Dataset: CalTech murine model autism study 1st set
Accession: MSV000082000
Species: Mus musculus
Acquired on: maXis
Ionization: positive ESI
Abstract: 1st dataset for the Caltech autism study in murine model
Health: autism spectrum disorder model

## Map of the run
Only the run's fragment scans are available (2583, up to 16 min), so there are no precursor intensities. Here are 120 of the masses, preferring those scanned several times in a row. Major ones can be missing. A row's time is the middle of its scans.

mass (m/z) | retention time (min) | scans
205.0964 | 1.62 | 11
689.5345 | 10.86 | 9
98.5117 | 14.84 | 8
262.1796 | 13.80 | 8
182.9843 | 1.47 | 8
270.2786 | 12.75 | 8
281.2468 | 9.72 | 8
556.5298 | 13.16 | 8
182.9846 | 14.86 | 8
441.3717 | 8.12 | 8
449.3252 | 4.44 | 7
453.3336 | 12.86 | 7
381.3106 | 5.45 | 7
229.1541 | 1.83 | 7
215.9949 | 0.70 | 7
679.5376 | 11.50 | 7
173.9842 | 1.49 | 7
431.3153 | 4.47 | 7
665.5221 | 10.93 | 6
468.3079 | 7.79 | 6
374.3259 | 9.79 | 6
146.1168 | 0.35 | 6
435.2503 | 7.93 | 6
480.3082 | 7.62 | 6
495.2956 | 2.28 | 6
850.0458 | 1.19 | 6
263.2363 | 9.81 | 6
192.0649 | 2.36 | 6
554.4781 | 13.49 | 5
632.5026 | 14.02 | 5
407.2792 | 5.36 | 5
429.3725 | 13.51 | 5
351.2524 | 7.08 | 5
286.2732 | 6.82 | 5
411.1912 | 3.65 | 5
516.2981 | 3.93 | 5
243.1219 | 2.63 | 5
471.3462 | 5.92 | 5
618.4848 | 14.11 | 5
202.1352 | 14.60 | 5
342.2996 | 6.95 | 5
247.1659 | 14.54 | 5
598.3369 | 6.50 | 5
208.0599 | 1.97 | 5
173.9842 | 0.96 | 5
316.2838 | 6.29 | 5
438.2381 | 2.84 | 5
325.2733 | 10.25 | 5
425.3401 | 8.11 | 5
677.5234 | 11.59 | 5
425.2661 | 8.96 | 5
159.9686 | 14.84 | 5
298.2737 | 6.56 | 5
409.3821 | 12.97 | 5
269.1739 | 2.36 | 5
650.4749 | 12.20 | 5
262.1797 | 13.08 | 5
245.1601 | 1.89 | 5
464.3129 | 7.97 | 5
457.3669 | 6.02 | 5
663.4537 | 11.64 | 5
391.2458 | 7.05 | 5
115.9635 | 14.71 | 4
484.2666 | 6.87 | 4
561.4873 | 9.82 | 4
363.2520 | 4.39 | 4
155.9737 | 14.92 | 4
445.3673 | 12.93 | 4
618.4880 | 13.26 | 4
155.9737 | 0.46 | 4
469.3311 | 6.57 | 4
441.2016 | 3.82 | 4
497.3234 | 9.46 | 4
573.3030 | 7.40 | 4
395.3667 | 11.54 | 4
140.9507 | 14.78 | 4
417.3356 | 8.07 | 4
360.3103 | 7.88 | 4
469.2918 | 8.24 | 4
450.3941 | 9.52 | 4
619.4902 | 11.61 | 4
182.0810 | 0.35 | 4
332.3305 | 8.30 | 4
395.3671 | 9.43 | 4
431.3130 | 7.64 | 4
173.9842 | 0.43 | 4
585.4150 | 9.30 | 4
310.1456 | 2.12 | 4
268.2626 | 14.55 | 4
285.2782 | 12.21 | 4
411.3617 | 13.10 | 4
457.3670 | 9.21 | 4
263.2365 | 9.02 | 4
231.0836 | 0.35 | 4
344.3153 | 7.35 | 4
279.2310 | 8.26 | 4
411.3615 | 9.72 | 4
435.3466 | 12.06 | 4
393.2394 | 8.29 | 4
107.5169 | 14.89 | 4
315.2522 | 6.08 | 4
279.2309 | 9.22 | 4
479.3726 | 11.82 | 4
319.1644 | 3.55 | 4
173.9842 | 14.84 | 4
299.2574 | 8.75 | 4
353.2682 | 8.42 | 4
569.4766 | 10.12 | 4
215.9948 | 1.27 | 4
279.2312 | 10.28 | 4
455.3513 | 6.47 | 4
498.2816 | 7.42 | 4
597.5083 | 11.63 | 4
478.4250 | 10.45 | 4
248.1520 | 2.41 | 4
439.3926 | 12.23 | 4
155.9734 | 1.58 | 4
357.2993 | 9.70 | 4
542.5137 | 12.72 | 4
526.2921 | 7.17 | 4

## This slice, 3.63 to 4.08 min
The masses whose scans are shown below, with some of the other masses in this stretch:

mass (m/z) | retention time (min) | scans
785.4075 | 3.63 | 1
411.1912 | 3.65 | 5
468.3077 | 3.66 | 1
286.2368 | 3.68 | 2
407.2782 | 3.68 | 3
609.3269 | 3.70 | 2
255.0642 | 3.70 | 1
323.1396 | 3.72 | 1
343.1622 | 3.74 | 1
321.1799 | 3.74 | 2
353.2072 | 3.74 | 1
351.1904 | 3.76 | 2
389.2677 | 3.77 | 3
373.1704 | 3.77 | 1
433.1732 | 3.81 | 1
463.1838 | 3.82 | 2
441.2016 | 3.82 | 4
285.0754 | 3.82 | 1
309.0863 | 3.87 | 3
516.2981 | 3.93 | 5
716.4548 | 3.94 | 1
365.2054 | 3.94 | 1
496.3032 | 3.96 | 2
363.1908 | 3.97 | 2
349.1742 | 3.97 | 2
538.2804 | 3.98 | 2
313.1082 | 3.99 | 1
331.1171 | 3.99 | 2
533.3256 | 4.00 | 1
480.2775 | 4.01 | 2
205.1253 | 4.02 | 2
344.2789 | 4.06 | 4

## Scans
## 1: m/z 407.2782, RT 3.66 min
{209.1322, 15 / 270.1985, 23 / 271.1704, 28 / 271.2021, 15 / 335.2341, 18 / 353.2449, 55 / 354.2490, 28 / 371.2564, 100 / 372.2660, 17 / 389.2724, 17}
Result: The ion is C24H39O5+. Confidence 1.00. Class: Steroids and steroid derivatives.
Assigned peaks: 209.1322 = C16H17+; 353.2449 = C24H33O2+ (loss of 3 H2O); 371.2564 = C24H35O3+ (loss of 2 H2O)

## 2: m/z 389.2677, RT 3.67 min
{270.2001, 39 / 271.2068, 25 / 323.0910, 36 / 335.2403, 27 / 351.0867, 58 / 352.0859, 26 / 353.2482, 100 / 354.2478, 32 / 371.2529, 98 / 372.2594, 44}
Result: Tentative composition C24H37O4+. Much of the strong signal is not assigned to this ion.

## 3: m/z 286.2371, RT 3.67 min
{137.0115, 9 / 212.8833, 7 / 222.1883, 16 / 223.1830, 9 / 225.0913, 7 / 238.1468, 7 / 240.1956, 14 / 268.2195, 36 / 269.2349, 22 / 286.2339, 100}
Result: Mass differences fit C2H6O to 240.1956.

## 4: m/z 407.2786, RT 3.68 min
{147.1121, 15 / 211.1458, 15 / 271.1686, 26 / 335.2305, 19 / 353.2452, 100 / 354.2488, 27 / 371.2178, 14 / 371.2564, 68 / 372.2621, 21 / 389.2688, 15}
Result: Likely formula C24H38O5 ([M+H]+, ion C24H39O5+). Much of the strong signal is not assigned to this ion.

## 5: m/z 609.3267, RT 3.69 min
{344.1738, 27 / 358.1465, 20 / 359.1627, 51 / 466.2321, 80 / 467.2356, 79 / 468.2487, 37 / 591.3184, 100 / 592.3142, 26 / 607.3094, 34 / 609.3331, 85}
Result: No confident match or formula.

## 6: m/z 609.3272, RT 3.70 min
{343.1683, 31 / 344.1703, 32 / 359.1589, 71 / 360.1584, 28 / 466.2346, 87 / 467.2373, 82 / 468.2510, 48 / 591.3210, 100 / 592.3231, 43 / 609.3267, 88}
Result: Likely formula C33H44N4O7 ([M+H]+, ion C33H45N4O7+). Confidence 0.94. Class: Tetrapyrroles and derivatives.
Assigned peaks: 343.1683 = C24H23O2+; 359.1589 = C19H23N2O5+; 360.1584 = C23H22NO3+; 466.2346 = C31H32NO3+; 468.2510 = C31H34NO3+; 609.3267 = C33H45N4O7+ (precursor)

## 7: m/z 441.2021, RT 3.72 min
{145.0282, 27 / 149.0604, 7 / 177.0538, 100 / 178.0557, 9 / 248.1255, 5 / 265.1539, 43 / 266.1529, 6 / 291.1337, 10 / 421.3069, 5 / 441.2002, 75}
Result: Best structure, with high confidence: Diferuloyl putrescine, COc1cc(C=CC(=O)NCCCCNC(=O)C=Cc2ccc(O)c(OC)c2)ccc1O (C24H28N2O6, [M+H]+). Confidence 0.91. Class: Cinnamic acids and derivatives.
Ranked candidates for C24H28N2O6 [M+H]+: Diferuloyl putrescine, COc1cc(C=CC(=O)NCCCCNC(=O)C=Cc2ccc(O)c(OC)c2)ccc1O (91%); something else (9%)
Assigned peaks: 145.0282 = C9H5O2+; 177.0538 = C10H9O3+ feruloyl acylium; 265.1539 = C14H21N2O3+ (piece *NCCCCNC(=O)C=Cc1ccc(O)c(OC)c1); 266.1529 = C18H20NO+; 291.1337 = C15H19N2O4+ (piece *C(=O)NCCCCNC(=O)C=Cc1ccc(O)c(OC)c1); 441.2002 = C24H29N2O6+ (precursor)

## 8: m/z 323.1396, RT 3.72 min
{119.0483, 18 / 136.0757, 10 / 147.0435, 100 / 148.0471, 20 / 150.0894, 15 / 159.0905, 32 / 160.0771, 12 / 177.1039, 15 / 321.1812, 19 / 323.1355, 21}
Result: Small ions: 159.0905 C10H11N2+, 119.0483 C8H7O+.

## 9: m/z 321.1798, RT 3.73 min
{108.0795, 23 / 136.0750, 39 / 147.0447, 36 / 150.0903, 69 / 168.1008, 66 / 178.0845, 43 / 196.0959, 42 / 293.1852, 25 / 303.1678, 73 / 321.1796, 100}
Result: Likely formula C17H24N2O4 ([M+H]+, ion C17H25N2O4+). Confidence 0.91.
Assigned peaks: 108.0795 = C7H10N+; 136.0750 = C8H10NO+; 150.0903 = C9H12NO+; 168.1008 = C9H14NO2+; 196.0959 = C10H14NO3+; 293.1852 = C16H25N2O3+ (loss of CO); 321.1796 = C17H25N2O4+ (precursor)

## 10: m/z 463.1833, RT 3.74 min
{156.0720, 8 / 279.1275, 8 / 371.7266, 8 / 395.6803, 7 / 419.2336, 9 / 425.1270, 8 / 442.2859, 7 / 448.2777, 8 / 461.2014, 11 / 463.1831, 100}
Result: Comes out with scan 7, and together they fit one molecule, C24H28N2O6, as [M+H]+ there and [M+Na]+ here. So this ion is probably C24H28N2NaO6+.

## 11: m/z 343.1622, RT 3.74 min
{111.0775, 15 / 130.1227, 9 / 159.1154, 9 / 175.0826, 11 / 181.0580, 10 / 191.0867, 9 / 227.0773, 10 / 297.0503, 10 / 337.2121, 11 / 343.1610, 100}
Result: Appears at about the same time as scan 9, and together they fit one molecule, C17H24N2O4, as [M+H]+ there and [M+Na]+ here. That would make the ion C17H24N2NaO4+.

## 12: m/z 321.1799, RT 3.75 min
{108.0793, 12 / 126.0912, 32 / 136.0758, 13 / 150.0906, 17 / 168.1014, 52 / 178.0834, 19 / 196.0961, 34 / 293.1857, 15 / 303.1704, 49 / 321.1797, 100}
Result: Likely formula C17H24N2O4 ([M+H]+, ion C17H25N2O4+). Confidence 0.88.
Assigned peaks: 108.0793 = C7H10N+; 126.0912 = C7H12NO+; 136.0758 = C8H10NO+; 150.0906 = C9H12NO+; 168.1014 = C9H14NO2+; 196.0961 = C10H14NO3+; 293.1857 = C16H25N2O3+ (loss of CO); 321.1797 = C17H25N2O4+ (precursor)

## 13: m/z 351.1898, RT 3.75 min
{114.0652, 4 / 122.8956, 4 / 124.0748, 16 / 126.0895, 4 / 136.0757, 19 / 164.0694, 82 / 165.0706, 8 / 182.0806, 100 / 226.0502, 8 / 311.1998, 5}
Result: Likely formula C18H26N2O5 ([M+H]+, ion C18H27N2O5+). This scan alone may not settle the call. Confidence 0.75.
Ranked candidates for C18H26N2O5 [M+H]+: CN(C)c1ccc(C(=O)OCC(=O)NC2CCCCC(O)C2)cc1O (in silico) (11%); something else (89%)
Assigned peaks: 124.0748 = C7H10NO+; 136.0757 = C8H10NO+; 164.0694 = C9H10NO2+; 182.0806 = C9H12NO3+

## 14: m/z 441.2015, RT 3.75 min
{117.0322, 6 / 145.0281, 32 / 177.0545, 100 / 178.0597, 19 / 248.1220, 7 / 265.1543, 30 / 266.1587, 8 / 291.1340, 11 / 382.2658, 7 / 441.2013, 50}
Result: Likely Diferuloyl putrescine, COc1cc(C=CC(=O)NCCCCNC(=O)C=Cc2ccc(O)c(OC)c2)ccc1O or a close isomer (C24H28N2O6, [M+H]+). Confidence 0.75. Class: Cinnamic acids and derivatives.
Ranked candidates for C24H28N2O6 [M+H]+: Diferuloyl putrescine, COc1cc(C=CC(=O)NCCCCNC(=O)C=Cc2ccc(O)c(OC)c2)ccc1O (43%); COc1ccc(C=CC(=O)NCCCCNC(=O)C=Cc2ccc(OC)c(O)c2)cc1O (15%); COc1cc(C=CC(=O)NCCCCNC(=O)C=Cc2cccc(O)c2OC)ccc1O (3%); something else (39%)
Assigned peaks: 117.0322 = C8H5O+; 145.0281 = C9H5O2+; 177.0545 = C10H9O3+; 265.1543 = C14H21N2O3+; 441.2013 = C24H29N2O6+ (precursor)

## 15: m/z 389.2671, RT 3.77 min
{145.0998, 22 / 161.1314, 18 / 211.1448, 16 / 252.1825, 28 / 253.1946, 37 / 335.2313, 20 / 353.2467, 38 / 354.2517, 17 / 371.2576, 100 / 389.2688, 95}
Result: Tentative composition C24H37O4+.

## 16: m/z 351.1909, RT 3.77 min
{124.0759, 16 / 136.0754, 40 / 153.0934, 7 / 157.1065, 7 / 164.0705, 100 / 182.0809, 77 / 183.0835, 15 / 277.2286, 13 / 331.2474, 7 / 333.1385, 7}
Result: Likely formula C18H26N2O5 ([M+H]+, ion C18H27N2O5+). Confidence 0.81.
Ranked candidates for C18H26N2O5 [M+H]+: CN(C)c1ccc(C(=O)OCC(=O)NC2CCCCC(O)C2)cc1O (in silico) (15%); something else (85%)
Assigned peaks: 124.0759 = C7H10NO+; 136.0754 = C8H10NO+; 164.0705 = C9H10NO2+; 182.0809 = C9H12NO3+

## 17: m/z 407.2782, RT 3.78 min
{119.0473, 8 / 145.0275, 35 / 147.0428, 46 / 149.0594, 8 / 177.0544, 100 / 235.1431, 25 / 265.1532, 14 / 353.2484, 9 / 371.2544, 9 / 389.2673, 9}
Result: Likely formula C24H38O5 ([M+H]+, ion C24H39O5+). Confidence 0.91. Class: Cinnamic acids and derivatives.
Assigned peaks: 145.0275 = C9H5O2+; 147.0428 = C9H7O2+; 149.0594 = C9H9O2+; 177.0544 = C10H9O3+; 389.2673 = C24H37O4+ (loss of H2O)

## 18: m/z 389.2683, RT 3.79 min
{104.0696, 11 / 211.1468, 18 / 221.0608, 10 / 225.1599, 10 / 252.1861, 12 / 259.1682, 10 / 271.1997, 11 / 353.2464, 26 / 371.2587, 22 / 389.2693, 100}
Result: Mass differences fit 2 H2O to 353.2464.

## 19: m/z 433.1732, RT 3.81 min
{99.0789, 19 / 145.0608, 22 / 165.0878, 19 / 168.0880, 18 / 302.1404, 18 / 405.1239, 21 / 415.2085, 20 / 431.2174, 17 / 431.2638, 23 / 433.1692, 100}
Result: The ion is C23H26N2NaO5+. Another ion of the same compound would help confirm this.

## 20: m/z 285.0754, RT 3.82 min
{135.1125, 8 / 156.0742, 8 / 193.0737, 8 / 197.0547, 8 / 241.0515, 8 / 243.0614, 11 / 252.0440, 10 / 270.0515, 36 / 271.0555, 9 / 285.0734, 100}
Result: The ion is C16H13O5+.

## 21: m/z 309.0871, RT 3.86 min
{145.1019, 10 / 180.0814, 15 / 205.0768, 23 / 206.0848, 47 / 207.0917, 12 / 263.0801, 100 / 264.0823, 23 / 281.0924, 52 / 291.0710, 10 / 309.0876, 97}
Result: Mass differences fit CO to 281.0924, CH2O2 to 263.0801.

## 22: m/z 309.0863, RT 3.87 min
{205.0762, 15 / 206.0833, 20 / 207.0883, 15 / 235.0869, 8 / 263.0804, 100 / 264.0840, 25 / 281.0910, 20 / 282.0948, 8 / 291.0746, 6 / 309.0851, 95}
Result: Likely Flazin, O=C(O)c1cc2c([nH]c3ccccc32)c(-c2ccc(CO)o2)n1 (C17H12N2O4, [M+H]+). Confidence 0.80. Class: Harmala alkaloids.
Ranked candidates for C17H12N2O4 [M+H]+: Flazin, O=C(O)c1cc2c([nH]c3ccccc32)c(-c2ccc(CO)o2)n1 (80%); something else (20%)
Assigned peaks: 206.0833 = C14H10N2+•; 263.0804 = C16H11N2O2+ (loss of CH2O2); 281.0910 = C16H13N2O3+ (loss of CO); 291.0746 = C17H11N2O3+ (loss of H2O); 309.0851 = C17H13N2O4+ (precursor)

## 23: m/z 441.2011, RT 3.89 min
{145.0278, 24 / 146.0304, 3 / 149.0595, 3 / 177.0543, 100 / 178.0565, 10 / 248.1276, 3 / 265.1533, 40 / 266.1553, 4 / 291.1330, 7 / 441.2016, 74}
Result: Level 2: Diferuloyl putrescine | C24H28N2O6 | [M+H]+ | COc1cc(C=CC(=O)NCCCCNC(=O)C=Cc2ccc(O)c(OC)c2)ccc1O. Belongs to Benzenoids > Phenols.
Assigned peaks: 145.0278 = C9H5O2+; 149.0595 = C9H9O2+ (piece *C=Cc1ccc(O)c(OC)c1); 177.0543 = C10H9O3+ feruloyl acylium; 248.1276 = C14H18NO3+ (piece *CCCCNC(=O)C=Cc1ccc(O)c(OC)c1); 265.1533 = C14H21N2O3+ (piece *NCCCCNC(=O)C=Cc1ccc(O)c(OC)c1); 441.2016 = C24H29N2O6+ (precursor)

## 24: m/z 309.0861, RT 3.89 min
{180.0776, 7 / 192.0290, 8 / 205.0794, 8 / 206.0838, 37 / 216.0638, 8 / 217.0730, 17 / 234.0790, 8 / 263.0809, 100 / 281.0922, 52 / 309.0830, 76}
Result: Mass differences fit CH2O2 to 263.0809.

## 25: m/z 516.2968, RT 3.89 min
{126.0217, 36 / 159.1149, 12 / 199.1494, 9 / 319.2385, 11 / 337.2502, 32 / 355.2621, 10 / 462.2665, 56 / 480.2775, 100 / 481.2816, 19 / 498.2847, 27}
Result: The ion is C26H46NO7S+. Confidence 1.00. Class: Steroids and steroid derivatives.
Assigned peaks: 126.0217 = C2H8NO3S+; 337.2502 = C24H33O+; 355.2621 = C24H35O2+; 462.2665 = C26H40NO4S+ (loss of 3 H2O); 498.2847 = C26H44NO6S+ (loss of H2O)

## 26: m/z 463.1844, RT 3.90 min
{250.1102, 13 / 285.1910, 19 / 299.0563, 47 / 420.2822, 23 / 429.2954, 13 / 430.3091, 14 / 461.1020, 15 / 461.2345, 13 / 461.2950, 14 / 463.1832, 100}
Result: Elutes with scan 7, and the two masses fit one molecule, C24H28N2O6, as [M+H]+ there and [M+Na]+ here. That would make the ion C24H28N2NaO6+.

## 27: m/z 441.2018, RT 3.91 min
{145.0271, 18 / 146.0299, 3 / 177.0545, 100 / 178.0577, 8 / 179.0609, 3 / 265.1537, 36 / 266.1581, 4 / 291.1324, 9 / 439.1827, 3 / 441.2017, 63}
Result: Best structure, with high confidence: Diferuloyl putrescine, COc1cc(C=CC(=O)NCCCCNC(=O)C=Cc2ccc(O)c(OC)c2)ccc1O (C24H28N2O6, [M+H]+). Confidence 0.92. Class: Cinnamic acids and derivatives.
Ranked candidates for C24H28N2O6 [M+H]+: Diferuloyl putrescine, COc1cc(C=CC(=O)NCCCCNC(=O)C=Cc2ccc(O)c(OC)c2)ccc1O (92%); something else (8%)
Assigned peaks: 145.0271 = C9H5O2+; 177.0545 = C10H9O3+ feruloyl acylium; 265.1537 = C14H21N2O3+ (piece *NCCCCNC(=O)C=Cc1ccc(O)c(OC)c1); 291.1324 = C15H19N2O4+ (piece *C(=O)NCCCCNC(=O)C=Cc1ccc(O)c(OC)c1); 441.2017 = C24H29N2O6+ (precursor)

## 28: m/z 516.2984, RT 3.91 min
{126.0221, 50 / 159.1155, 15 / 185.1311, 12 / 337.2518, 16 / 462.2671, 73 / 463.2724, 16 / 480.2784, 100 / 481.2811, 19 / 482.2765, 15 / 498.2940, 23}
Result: The ion is C26H46NO7S+.

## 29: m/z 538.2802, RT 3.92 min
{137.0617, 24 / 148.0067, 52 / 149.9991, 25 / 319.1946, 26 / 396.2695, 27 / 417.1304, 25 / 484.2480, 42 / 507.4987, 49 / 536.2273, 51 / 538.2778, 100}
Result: Tentative composition C26H45NNaO7S+.

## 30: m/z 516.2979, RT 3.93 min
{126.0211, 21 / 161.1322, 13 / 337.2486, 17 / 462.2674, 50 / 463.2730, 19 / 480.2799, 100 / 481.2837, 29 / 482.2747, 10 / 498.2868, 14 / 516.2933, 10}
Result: The ion is C26H46NO7S+.

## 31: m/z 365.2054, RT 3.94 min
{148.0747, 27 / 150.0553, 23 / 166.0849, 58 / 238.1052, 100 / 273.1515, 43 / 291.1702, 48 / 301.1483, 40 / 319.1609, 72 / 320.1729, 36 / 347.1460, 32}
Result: Small ions: 148.0747 C9H10NO+.

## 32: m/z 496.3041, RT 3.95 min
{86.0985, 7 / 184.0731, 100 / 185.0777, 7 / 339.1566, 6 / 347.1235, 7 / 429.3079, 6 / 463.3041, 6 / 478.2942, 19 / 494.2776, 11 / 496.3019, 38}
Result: A weak lead: PC 15:0, C23H46NO8P, [M+H]+. This scan alone may not settle the call. Confidence 0.60.
Assigned peaks: 184.0731 = C5H15NO4P+; 496.3019 = C23H47NO8P+ (precursor)

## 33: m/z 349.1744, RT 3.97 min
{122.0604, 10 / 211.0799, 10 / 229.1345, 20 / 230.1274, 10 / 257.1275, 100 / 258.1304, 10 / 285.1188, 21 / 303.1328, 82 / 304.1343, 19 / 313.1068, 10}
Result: Likely formula C18H24N2O5 ([M+H]+, ion C18H25N2O5+). This scan alone may not settle the call. Confidence 0.76.
Assigned peaks: 122.0604 = C7H8NO+; 257.1275 = C15H17N2O2+ (loss of C3H8O3); 303.1328 = C16H19N2O4+ (loss of C2H6O)

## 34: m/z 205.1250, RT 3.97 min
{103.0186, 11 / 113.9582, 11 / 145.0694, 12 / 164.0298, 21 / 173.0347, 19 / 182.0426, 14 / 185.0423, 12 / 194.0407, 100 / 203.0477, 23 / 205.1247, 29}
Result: Tentative composition C10H21O2S+. This scan alone may not settle the call. Much of the strong signal is not assigned to this ion.

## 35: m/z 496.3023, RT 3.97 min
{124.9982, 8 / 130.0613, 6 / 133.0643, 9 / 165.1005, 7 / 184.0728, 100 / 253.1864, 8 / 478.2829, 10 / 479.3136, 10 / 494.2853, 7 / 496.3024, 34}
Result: A weak lead: PC 15:0, C23H46NO8P, [M+H]+. Confidence 0.65.
Assigned peaks: 133.0643 = C9H9O+; 184.0728 = C5H15NO4P+; 496.3024 = C23H47NO8P+ (precursor)

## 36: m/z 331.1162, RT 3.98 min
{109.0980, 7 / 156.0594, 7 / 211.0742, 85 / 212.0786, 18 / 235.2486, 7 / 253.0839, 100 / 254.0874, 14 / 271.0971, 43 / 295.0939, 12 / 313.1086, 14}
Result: Tentative composition C18H19O6+. This scan alone may not settle the call. Confidence 0.86.
Assigned peaks: 211.0742 = C14H11O2+; 253.0839 = C16H13O3+ (loss of C2H6O3)

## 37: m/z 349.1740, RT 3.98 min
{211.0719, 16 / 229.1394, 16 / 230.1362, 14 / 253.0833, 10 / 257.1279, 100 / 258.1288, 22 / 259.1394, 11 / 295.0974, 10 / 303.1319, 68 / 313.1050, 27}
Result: Likely formula C18H24N2O5 ([M+H]+, ion C18H25N2O5+). This scan alone may not settle the call. Confidence 0.73.
Assigned peaks: 257.1279 = C15H17N2O2+ (loss of C3H8O3); 303.1319 = C16H19N2O4+ (loss of C2H6O)

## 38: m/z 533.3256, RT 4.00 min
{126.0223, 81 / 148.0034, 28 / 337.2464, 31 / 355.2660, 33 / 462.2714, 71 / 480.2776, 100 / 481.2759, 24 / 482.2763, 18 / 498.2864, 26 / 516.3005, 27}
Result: Tentative composition C26H49N2O7S+.

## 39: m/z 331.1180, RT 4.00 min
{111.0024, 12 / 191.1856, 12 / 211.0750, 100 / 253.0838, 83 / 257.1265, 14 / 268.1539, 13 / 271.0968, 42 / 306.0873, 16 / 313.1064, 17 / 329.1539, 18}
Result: Tentative composition C19H15N4O2+. Confidence 0.57.
Assigned peaks: 211.0750 = C14H11O2+; 253.0838 = C14H11N3O2+•; 271.0968 = C17H11N4+ (loss of C2H4O2); 313.1064 = C19H13N4O+ (loss of H2O)

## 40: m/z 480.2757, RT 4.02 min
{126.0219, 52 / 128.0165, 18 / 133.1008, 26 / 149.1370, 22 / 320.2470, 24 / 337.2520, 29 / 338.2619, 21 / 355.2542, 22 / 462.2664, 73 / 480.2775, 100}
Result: The ion is C26H42NO5S+. This scan alone may not settle the call.

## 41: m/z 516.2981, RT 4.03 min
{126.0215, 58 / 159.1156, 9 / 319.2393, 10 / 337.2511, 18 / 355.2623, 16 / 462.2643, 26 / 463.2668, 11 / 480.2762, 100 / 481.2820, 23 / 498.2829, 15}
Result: Formula C26H45NO7S, ion [M+H]+. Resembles taurohyocholic acid (CC(CCC(=O)NCCS(=O)(=O)O)C1CCC2C3C(O)C(O)C4CC(O)CCC4(C)C3CCC12C) but not peak for peak; possibly an isomer. Could also be Taurocholic acid (CC(CCC(=O)NCCS(=O)(=O)O)C1CCC2C3C(O)CC4CC(O)CCC4(C)C3CC(O)C12C).
Assigned peaks: 126.0215 = C2H8NO3S+; 159.1156 = C12H15+; 337.2511 = C24H33O+; 355.2623 = C24H35O2+; 462.2643 = C26H40NO4S+ (loss of 3 H2O); 480.2762 = C26H42NO5S+ (loss of 2 H2O)

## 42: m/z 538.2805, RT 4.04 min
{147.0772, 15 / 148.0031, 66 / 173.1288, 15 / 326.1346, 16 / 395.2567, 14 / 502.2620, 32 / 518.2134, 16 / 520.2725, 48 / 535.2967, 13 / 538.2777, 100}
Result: Elutes with scan 41, and the two masses fit one molecule, C26H45NO7S, as [M+H]+ there and [M+Na]+ here. That would make the ion C26H45NNaO7S+.

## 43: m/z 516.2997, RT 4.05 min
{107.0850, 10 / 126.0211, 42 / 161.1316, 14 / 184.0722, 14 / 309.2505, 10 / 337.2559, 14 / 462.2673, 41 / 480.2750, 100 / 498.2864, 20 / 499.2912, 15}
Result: [M+H]+ of C26H45NO7S: taurohyocholic acid, CC(CCC(=O)NCCS(=O)(=O)O)C1CCC2C3C(O)C(O)C4CC(O)CCC4(C)C3CCC12C, or an isomer much like it. Confidence 0.90. Class: Steroids and steroid derivatives.
Ranked candidates for C26H45NO7S [M+H]+: taurohyocholic acid, CC(CCC(=O)NCCS(=O)(=O)O)C1CCC2C3C(O)C(O)C4CC(O)CCC4(C)C3CCC12C (27%); CC(CCC(=O)NCCS(=O)(=O)O)C1CCC2C3CC(O)C4CC(O)CCC4(C)C3CC(O)C12C (7%); CC(CCC(=O)NCCS(=O)(=O)O)C1CCC2C3(O)CCC4CC(O)CCC4(C)C3CC(O)C12C (5%); something else (61%)
Assigned peaks: 107.0850 = C8H11+; 126.0211 = C2H8NO3S+; 161.1316 = C12H17+; 337.2559 = C17H37O6+; 480.2750 = C26H42NO5S+ (loss of 2 H2O); 498.2864 = C26H44NO6S+ (loss of H2O)

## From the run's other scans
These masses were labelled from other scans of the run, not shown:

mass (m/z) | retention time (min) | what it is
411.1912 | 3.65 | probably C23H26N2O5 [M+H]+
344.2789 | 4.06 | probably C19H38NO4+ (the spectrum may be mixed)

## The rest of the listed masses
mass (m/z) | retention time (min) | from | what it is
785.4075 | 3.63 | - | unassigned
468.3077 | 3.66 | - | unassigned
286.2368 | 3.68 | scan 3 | unassigned
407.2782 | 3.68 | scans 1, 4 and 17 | probably C24H38O5 [M+H]+ (the spectrum may be mixed)
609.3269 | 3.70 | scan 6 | probably C33H44N4O7 [M+H]+
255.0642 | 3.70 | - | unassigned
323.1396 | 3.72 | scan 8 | unassigned
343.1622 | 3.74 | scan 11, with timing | probably [M+Na]+ of the molecule that gives 321.1799 (C17H24N2O4)
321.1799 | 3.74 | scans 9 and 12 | probably C17H24N2O4 [M+H]+
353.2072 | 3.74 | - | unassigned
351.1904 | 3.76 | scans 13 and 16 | probably C18H26N2O5 [M+H]+
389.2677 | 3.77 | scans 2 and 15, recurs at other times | tentatively C24H37O4+ (the spectrum may be mixed) (perhaps background, or a peak's tail)
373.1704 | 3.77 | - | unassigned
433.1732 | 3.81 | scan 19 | probably C23H26N2NaO5+
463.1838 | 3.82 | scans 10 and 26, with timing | probably [M+Na]+ of the molecule that gives 441.2016 (Diferuloyl putrescine)
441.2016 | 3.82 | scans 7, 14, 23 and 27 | Diferuloyl putrescine, C24H28N2O6 [M+H]+
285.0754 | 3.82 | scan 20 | probably C16H13O5+
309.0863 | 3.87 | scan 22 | likely Flazin, C17H12N2O4 [M+H]+
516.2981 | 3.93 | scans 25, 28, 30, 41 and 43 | taurohyocholic acid or an isomer, C26H45NO7S [M+H]+
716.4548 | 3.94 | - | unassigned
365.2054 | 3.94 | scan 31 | unassigned
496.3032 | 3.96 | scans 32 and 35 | tentatively PC 15:0, C23H46NO8P [M+H]+
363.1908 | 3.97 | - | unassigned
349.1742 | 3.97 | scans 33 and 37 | probably C18H24N2O5 [M+H]+
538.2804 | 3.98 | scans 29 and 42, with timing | probably [M+Na]+ of the molecule that gives 516.2981 (taurohyocholic acid or an isomer)
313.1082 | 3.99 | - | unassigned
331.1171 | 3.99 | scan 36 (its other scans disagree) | tentatively C18H19O6+
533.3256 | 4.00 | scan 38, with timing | probably [M+NH4]+ of the molecule that gives 516.2981 (taurohyocholic acid or an isomer)
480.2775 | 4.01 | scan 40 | probably C26H42NO5S+
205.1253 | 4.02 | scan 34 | tentatively C10H21O2S+ (the spectrum may be mixed)

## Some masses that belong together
- At 3.74 min, 2 masses probably come from one molecule, C17H24N2O4: 321.1799 [M+H]+ and 343.1622 [M+Na]+.
- At 3.82 min, 2 masses probably come from one molecule, Diferuloyl putrescine (C24H28N2O6): 441.2016 [M+H]+ and 463.1838 [M+Na]+.
- At 3.93 min, 3 masses probably come from one molecule, taurohyocholic acid or an isomer (C26H45NO7S): 516.2981 [M+H]+, 538.2804 [M+Na]+ and 533.3256 [M+NH4]+.